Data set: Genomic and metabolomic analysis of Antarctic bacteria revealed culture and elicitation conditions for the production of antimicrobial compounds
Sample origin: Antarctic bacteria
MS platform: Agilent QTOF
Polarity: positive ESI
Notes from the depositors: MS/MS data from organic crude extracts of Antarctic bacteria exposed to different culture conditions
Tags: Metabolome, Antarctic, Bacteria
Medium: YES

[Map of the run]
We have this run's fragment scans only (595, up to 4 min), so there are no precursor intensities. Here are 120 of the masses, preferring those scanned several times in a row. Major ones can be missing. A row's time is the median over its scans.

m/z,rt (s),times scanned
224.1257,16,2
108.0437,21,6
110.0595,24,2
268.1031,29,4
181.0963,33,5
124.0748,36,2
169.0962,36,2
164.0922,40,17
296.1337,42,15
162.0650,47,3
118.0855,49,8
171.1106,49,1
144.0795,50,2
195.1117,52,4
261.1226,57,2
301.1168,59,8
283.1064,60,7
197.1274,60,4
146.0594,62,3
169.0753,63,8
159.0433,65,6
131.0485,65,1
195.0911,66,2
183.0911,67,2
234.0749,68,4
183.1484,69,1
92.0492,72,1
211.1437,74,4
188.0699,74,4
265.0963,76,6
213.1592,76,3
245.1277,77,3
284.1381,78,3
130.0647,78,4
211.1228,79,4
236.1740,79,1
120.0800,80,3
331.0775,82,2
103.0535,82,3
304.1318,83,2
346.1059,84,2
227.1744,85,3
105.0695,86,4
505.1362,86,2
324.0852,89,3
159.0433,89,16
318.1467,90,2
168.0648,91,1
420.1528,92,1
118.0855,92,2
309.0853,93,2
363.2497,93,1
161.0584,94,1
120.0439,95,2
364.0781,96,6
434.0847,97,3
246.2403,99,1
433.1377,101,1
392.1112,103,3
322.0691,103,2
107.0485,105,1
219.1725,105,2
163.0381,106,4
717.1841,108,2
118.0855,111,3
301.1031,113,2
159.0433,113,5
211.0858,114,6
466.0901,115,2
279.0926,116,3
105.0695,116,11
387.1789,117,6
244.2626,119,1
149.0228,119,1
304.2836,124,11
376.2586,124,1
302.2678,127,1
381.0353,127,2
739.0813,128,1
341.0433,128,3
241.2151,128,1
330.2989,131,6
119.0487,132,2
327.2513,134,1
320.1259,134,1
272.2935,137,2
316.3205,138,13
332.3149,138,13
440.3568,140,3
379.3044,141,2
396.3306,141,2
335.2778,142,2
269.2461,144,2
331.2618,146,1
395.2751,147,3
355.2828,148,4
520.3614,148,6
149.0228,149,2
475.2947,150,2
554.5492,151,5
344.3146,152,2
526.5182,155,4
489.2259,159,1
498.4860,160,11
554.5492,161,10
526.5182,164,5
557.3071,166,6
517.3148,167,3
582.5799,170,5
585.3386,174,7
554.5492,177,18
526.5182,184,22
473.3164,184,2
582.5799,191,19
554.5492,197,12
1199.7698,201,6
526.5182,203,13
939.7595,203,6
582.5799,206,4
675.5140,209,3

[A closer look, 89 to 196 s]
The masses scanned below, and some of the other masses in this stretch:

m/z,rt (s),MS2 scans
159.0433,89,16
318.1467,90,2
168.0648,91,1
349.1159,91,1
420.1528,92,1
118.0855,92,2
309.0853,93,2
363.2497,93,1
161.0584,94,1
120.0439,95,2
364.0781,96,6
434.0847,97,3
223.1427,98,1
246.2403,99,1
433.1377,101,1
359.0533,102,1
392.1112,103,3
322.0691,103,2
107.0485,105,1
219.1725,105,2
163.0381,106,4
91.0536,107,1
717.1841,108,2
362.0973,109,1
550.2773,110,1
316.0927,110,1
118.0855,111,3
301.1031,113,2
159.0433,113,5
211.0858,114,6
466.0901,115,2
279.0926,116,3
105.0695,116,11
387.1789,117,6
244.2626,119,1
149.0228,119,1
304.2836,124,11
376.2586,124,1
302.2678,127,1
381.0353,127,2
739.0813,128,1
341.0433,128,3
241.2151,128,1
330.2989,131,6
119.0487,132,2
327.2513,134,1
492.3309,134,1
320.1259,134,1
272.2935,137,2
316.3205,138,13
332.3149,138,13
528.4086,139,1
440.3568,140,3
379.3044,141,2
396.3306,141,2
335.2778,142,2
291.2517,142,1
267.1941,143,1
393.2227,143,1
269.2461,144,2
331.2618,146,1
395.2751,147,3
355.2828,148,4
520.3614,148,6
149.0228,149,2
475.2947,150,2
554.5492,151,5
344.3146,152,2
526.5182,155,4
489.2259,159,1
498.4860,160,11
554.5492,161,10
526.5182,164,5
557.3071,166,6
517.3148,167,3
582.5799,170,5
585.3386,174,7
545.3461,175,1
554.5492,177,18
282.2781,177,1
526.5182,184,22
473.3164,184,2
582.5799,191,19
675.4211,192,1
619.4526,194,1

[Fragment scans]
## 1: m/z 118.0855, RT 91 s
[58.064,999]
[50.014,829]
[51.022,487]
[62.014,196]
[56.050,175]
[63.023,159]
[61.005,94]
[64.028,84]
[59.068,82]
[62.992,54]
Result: Ion formula probably C5H12NO2+. Estimated probability 0.67.
Peak formulas, by exact mass: 58.064 C3H8N+ loss of C2H4O2 | 56.050 C3H6N+ loss of C2H6O2 | 51.022 C4H3+

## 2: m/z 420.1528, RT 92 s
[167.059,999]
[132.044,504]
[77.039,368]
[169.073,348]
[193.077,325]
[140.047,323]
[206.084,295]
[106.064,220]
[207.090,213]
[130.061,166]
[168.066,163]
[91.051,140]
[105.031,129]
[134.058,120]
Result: Small ions: 77.039 C6H5+. Tentative formulas, best first: C23H22N3O5+, score 0.16.

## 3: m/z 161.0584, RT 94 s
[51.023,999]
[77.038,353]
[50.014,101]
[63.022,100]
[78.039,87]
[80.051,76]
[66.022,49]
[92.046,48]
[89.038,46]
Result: Likely formula C10H8O2 ([M+H]+, ion C10H9O2+). Estimated probability 0.79.
Peak formulas, by exact mass: 89.038 C7H5+ loss of C3H4O2 | 77.038 C6H5+ loss of C4H4O2 | 63.022 C5H3+ loss of C5H6O2 | 51.023 C4H3+
Candidates for C10H8O2 [M+H]+, with the chance of each: 0.10 Methylchromone, Cc1coc2ccccc2c1=O | 0.04 prop-2-ynyl benzoate, C#CCOC(=O)c1ccccc1 | 0.86 other

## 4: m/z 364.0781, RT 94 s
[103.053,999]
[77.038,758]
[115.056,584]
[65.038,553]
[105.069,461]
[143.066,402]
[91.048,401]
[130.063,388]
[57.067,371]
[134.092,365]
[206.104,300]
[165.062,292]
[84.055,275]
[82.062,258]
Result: Ion formula probably C18H15NNaO6+. This ion alone may not settle the call.

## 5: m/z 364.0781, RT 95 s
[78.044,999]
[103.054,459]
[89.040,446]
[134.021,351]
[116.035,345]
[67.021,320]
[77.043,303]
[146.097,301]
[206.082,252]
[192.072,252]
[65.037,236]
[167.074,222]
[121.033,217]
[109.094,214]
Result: Ion formula probably C18H15NNaO6+. This ion alone may not settle the call. Estimated probability 0.80.
Peak formulas, by exact mass: 206.082 C11H12NO3+ | 146.097 C10H12N+ | 134.021 C5H5NNaO2+ | 116.035 C4H6NO3+ | 103.054 C8H7+ | 89.040 C7H5+

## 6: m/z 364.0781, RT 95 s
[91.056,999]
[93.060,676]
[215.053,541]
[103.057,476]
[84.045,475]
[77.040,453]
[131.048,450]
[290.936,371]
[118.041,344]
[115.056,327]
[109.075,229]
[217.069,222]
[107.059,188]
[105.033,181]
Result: Ion formula probably C18H15NNaO6+. This ion alone may not settle the call.

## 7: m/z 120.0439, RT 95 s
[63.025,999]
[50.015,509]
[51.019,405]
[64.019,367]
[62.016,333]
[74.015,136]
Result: The ion is C7H6NO+. A better scan would help confirm this. Some main peaks are unassigned, so the spectrum may be mixed.

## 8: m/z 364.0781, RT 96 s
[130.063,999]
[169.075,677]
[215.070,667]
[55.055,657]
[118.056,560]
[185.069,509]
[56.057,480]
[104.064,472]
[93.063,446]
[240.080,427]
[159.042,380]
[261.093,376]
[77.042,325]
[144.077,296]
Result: Ion formula probably C18H15NNaO6+. This ion alone may not settle the call.

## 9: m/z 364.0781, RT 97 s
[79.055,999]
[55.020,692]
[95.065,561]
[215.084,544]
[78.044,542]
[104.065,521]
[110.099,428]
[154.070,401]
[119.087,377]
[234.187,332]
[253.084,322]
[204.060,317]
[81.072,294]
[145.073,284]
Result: Ion formula probably C18H15NNaO6+. This ion alone may not settle the call.

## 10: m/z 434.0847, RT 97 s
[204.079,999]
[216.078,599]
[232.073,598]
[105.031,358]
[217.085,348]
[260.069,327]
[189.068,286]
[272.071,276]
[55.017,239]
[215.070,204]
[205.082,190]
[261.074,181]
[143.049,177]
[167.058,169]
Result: Small ions: 55.017 C3H3O+. Tentative formulas, best first: C15H20N3O10S+, score 0.11.

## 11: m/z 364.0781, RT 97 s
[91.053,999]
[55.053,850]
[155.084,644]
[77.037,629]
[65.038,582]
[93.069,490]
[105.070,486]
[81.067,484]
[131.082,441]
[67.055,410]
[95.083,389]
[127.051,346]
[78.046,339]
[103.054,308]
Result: Ion formula probably C18H15NNaO6+. This ion alone may not settle the call. Estimated probability 0.61.
Peak formulas, by exact mass: 105.070 C8H9+ | 103.054 C8H7+ | 93.069 C7H9+ | 91.053 C7H7+ | 67.055 C5H7+ | 65.038 C5H5+ | 55.053 C4H7+

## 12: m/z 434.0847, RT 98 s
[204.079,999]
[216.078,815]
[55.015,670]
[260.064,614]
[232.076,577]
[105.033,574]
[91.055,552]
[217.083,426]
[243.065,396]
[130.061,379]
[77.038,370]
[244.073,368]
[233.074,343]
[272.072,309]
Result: Tentative formulas, best first: C15H20N3O10S+, score 0.29.

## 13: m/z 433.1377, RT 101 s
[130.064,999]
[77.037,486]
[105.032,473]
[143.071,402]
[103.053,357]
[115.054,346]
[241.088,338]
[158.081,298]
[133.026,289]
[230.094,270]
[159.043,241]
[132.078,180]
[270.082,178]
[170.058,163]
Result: Ion formula probably C24H21N2O6+. Estimated probability 0.68.
Peak formulas, by exact mass: 230.094 C17H12N+ | 170.058 C11H8NO+ | 159.043 C10H7O2+ | 158.081 C7H12NO3+ | 143.071 C7H11O3+ | 133.026 C3H5N2O4+ | 130.064 C9H8N+ | 115.054 C9H7+ | 105.032 C7H5O+ | 103.053 C8H7+ | 77.037 C6H5+

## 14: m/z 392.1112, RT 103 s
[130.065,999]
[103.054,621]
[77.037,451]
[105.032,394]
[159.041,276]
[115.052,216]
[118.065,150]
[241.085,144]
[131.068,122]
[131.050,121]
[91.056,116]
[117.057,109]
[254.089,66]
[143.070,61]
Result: Tentative formulas, best first: C14H22N3O8S+, score 0.15.

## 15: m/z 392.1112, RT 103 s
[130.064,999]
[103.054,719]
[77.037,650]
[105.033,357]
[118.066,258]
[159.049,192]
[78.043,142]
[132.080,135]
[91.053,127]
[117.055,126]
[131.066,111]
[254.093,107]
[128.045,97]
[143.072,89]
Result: Small ions: 118.066 C8H8N+, 103.054 C8H7+.

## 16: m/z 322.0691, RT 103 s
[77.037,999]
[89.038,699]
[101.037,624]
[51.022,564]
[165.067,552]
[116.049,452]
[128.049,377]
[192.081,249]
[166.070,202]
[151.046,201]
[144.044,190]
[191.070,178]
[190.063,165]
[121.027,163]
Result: Ion formula probably C18H12NO5+. Estimated probability 0.56.
Peak formulas, by exact mass: 192.081 C14H10N+ | 144.044 C9H6NO+ | 128.049 C9H6N+ | 121.027 C7H5O2+ | 116.049 C8H6N+ | 101.037 C8H5+ | 89.038 C7H5+ | 77.037 C6H5+ | 51.022 C4H3+

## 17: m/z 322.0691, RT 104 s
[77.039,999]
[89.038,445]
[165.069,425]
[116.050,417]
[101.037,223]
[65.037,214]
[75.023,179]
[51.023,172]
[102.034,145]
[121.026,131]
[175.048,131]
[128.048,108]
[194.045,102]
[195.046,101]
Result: Ion formula probably C18H12NO5+. Estimated probability 0.56.
Peak formulas, by exact mass: 165.069 C13H9+ | 128.048 C9H6N+ | 116.050 C8H6N+ | 102.034 C7H4N+ | 89.038 C7H5+ | 77.039 C6H5+ | 65.037 C5H5+ | 51.023 C4H3+

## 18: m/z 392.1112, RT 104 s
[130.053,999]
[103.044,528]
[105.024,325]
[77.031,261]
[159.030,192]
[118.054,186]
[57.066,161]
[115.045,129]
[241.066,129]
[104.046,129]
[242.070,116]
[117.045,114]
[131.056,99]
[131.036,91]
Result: Tentative formulas, best first: C14H22N3O8S+, score 0.09.

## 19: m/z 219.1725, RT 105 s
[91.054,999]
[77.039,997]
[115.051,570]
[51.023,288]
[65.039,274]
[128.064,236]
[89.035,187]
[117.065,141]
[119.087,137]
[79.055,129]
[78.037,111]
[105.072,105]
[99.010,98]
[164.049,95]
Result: The ion is C15H23O+. A better scan would help confirm this. Estimated probability 0.96.
Peak formulas, by exact mass: 119.087 C9H11+ | 91.054 C7H7+ | 79.055 C6H7+ | 77.039 C6H5+ | 65.039 C5H5+ | 51.023 C4H3+

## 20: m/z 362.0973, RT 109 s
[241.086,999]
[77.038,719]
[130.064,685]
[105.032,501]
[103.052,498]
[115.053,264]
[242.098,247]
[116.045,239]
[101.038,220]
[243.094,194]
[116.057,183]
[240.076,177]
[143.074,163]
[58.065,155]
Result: Tentative formulas, best first: C17H20N3O2S2+, score 0.60. The first would be C17H19N3O2S2 as [M+H]+. Under C17H20N3O2S2+: assigned ions: 243.094 C14H15N2S+, 242.098 C15H16NS+, 240.076 C13H10N3O2+, 130.064 C9H8N+, 116.045 C3H6N3O2+, 115.053 C9H7+, 105.032 C7H5O+, 103.052 C8H7+, 101.038 C8H5+, 77.038 C6H5+, 58.065 C3H8N+.

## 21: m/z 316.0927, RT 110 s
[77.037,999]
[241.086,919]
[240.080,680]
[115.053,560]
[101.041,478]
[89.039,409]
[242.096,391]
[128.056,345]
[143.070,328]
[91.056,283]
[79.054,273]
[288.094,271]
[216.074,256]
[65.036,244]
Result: Small ions: 89.039 C7H5+, 79.054 C6H7+.

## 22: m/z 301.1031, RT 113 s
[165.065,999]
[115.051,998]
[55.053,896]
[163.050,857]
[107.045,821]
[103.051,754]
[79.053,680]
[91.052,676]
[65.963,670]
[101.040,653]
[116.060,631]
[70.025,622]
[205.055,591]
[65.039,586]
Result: Small ions: 65.039 C5H5+, 55.053 C4H7+.

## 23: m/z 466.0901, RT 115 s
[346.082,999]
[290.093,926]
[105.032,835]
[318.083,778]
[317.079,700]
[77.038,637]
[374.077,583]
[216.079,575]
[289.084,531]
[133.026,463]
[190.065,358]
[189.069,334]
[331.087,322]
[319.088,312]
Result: Tentative formulas, best first: C19H20N3O9S+, score 0.33.

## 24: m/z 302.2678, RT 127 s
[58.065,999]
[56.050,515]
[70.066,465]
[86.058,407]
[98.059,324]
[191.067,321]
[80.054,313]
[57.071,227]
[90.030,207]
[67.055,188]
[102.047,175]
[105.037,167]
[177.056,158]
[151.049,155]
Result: Ion formula probably C17H36NO3+. Estimated probability 0.57.
Peak formulas, by exact mass: 98.059 C5H8NO+ | 70.066 C4H8N+ | 67.055 C5H7+ | 58.065 C3H8N+ | 57.071 C4H9+ | 56.050 C3H6N+

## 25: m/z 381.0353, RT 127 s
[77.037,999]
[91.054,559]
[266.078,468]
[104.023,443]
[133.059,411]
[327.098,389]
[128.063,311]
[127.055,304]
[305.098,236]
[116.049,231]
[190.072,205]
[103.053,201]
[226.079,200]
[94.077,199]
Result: Small ions: 116.049 C8H6N+, 91.054 C7H7+.

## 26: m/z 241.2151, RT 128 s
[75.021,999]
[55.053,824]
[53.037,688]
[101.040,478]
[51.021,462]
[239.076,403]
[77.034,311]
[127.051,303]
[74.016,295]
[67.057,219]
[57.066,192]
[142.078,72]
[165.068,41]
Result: Ion formula probably C15H29O2+.

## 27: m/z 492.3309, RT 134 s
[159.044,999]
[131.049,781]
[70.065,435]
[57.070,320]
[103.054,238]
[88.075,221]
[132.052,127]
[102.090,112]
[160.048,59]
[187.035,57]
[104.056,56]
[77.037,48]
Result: Small ions: 88.075 C4H10NO+, 70.065 C4H8N+, 57.070 C4H9+.

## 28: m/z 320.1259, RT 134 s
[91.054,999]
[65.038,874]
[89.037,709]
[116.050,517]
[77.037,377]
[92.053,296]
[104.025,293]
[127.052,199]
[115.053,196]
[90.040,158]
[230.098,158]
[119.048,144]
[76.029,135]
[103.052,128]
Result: Small ions: 116.050 C8H6N+, 91.054 C7H7+. Tentative formulas, best first: C12H22N3O5S+, score 0.09.

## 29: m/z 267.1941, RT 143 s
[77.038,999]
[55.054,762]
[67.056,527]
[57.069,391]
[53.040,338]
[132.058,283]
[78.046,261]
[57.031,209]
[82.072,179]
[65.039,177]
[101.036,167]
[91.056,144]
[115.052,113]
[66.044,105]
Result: Ion formula probably C16H27O3+. A better scan would help confirm this. Estimated probability 0.80.
Peak formulas, by exact mass: 77.038 C6H5+ | 65.039 C5H5+ | 57.069 C4H9+ | 55.054 C4H7+ | 53.040 C4H5+

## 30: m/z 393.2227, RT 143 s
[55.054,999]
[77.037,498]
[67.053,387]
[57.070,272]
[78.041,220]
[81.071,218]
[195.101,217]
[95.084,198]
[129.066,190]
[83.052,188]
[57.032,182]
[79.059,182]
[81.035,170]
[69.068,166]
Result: Small ions: 81.071 C6H9+, 81.035 C5H5O+, 57.070 C4H9+, 57.032 C3H5O+, 55.054 C4H7+.

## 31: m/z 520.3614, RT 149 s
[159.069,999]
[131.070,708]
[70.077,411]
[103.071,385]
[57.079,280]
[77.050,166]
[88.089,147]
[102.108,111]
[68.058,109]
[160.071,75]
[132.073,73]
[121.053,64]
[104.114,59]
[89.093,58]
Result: Ion formula probably C30H50NO6+.

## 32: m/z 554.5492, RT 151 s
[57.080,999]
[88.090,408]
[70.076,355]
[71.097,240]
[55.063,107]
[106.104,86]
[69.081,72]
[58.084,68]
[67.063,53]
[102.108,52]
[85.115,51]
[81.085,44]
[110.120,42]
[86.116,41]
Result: Ion formula probably C35H72NO3+. A better scan would help confirm this. Some main peaks are unassigned, so the spectrum may be mixed.

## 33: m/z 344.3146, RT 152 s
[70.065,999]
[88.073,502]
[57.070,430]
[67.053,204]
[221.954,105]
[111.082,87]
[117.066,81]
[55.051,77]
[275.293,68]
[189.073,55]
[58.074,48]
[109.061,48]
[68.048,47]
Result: Likely formula C20H41NO3 ([M+H]+, ion C20H42NO3+). A better scan would help confirm this. Estimated probability 0.84.
Peak formulas, by exact mass: 70.065 C4H8N+ | 68.048 C4H6N+ | 67.053 C5H7+ | 57.070 C4H9+

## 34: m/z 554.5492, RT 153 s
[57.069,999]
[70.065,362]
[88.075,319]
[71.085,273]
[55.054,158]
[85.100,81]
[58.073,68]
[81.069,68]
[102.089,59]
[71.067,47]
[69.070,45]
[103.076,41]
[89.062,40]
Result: Ion formula probably C35H72NO3+. Estimated probability 0.88.
Peak formulas, by exact mass: 103.076 C5H11O2+ | 85.100 C6H13+ | 81.069 C6H9+ | 71.085 C5H11+ | 69.070 C5H9+ | 57.069 C4H9+ | 55.054 C4H7+

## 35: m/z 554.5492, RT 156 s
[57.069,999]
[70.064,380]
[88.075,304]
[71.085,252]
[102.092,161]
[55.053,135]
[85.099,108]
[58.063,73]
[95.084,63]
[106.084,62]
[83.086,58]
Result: Ion formula probably C35H72NO3+. Estimated probability 0.88.
Peak formulas, by exact mass: 95.084 C7H11+ | 83.086 C6H11+ | 71.085 C5H11+ | 57.069 C4H9+ | 55.053 C4H7+

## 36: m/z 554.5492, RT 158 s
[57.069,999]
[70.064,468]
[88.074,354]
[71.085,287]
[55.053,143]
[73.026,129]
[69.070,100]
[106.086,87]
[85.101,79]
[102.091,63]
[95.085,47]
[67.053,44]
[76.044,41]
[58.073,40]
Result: Ion formula probably C35H72NO3+. Estimated probability 0.88.
Peak formulas, by exact mass: 95.085 C7H11+ | 85.101 C6H13+ | 71.085 C5H11+ | 69.070 C5H9+ | 67.053 C5H7+ | 57.069 C4H9+ | 55.053 C4H7+

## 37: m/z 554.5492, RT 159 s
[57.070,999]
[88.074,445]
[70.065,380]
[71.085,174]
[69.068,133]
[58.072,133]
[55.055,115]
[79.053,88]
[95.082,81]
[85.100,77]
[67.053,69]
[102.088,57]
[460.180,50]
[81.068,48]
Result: Ion formula probably C35H72NO3+. Estimated probability 0.88.
Peak formulas, by exact mass: 85.100 C6H13+ | 81.068 C6H9+ | 79.053 C6H7+ | 71.085 C5H11+ | 69.068 C5H9+ | 67.053 C5H7+ | 57.070 C4H9+ | 55.055 C4H7+

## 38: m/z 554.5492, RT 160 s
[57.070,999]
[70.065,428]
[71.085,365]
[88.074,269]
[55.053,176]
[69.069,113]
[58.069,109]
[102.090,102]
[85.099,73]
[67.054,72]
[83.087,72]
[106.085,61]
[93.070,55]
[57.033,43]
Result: Ion formula probably C35H72NO3+. Estimated probability 0.88.
Peak formulas, by exact mass: 93.070 C7H9+ | 85.099 C6H13+ | 83.087 C6H11+ | 71.085 C5H11+ | 69.069 C5H9+ | 67.054 C5H7+ | 57.070 C4H9+ | 57.033 C3H5O+ | 55.053 C4H7+

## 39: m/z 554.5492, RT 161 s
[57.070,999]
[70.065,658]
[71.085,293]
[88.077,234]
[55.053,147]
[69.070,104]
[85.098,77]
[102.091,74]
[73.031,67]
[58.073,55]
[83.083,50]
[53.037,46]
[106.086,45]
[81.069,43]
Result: Ion formula probably C35H72NO3+. Estimated probability 0.88.
Peak formulas, by exact mass: 81.069 C6H9+ | 71.085 C5H11+ | 69.070 C5H9+ | 57.070 C4H9+ | 55.053 C4H7+ | 53.037 C4H5+

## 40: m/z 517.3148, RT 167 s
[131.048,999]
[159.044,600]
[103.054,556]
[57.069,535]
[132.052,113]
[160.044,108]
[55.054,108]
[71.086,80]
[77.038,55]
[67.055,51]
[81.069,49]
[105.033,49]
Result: Ion formula probably C28H46NaO7+. This ion alone may not settle the call. Estimated probability 0.65.
Peak formulas, by exact mass: 159.044 C10H7O2+ | 131.048 C9H7O+ | 105.033 C7H5O+ | 103.054 C8H7+ | 77.038 C6H5+ | 71.086 C5H11+ | 67.055 C5H7+ | 57.069 C4H9+ | 55.054 C4H7+

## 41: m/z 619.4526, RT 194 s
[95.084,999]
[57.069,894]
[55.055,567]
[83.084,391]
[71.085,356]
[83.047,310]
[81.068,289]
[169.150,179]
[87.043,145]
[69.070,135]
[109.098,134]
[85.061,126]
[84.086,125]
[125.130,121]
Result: Ion formula probably C35H64NaO7+.
Peak formulas, by exact mass: 87.043 C4H7O2+ | 83.084 C6H11+ | 83.047 C3H8NaO+ | 71.085 C5H11+ | 69.070 C5H9+ | 57.069 C4H9+ | 55.055 C4H7+

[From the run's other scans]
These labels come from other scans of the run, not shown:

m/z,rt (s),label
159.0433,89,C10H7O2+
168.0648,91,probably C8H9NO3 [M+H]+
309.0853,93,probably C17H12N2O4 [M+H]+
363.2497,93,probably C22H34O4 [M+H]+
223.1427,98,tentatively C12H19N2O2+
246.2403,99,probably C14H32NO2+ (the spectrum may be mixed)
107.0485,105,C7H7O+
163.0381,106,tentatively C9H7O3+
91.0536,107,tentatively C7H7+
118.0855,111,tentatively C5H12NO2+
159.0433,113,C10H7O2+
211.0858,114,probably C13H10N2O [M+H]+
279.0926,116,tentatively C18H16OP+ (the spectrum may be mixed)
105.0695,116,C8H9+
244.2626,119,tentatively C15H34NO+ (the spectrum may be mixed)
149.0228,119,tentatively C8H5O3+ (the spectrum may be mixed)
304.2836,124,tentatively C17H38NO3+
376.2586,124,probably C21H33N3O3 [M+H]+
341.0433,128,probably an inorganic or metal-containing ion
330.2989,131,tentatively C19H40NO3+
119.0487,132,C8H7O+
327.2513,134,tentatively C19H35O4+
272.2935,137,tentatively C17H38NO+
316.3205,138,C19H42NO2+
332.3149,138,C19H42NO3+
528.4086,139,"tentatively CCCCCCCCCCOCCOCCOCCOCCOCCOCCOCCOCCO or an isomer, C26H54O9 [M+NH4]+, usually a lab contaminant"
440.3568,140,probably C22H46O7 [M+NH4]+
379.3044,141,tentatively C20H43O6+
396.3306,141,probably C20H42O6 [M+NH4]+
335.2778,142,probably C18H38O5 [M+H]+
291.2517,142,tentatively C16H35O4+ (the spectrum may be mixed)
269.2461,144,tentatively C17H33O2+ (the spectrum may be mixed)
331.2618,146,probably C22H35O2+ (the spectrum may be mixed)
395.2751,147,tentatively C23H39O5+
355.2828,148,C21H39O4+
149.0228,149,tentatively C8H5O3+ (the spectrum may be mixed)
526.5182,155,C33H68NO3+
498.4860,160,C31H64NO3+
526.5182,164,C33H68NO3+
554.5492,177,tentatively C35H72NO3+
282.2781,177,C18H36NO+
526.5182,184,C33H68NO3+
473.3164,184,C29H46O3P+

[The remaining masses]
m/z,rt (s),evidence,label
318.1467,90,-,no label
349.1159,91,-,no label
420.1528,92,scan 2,no label
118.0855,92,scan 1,tentatively C5H12NO2+
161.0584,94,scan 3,probably C10H8O2 [M+H]+
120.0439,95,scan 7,probably C7H6NO+ (the spectrum may be mixed)
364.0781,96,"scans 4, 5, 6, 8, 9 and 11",tentatively C18H15NNaO6+
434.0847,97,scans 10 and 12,no label
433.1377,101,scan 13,tentatively C24H21N2O6+
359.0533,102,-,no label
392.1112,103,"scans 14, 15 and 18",no label
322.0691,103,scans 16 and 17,tentatively C18H12NO5+
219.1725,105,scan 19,probably C15H23O+
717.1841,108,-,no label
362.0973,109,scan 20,no label
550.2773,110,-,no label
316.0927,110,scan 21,no label
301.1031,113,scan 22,no label
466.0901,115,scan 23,no label
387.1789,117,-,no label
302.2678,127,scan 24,tentatively C17H36NO3+
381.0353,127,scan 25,no label
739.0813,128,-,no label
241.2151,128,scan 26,tentatively C15H29O2+
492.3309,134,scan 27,no label
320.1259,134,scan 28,no label
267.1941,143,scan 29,tentatively C16H27O3+
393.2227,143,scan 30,no label
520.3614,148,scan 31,tentatively C30H50NO6+
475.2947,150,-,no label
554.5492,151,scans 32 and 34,tentatively C35H72NO3+ (the spectrum may be mixed)
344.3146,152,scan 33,probably C20H41NO3 [M+H]+
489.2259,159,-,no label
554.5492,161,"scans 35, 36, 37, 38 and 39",tentatively C35H72NO3+
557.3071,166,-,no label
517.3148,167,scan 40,tentatively C28H46NaO7+
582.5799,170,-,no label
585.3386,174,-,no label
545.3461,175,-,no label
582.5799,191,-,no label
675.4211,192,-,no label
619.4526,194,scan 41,tentatively C35H64NaO7+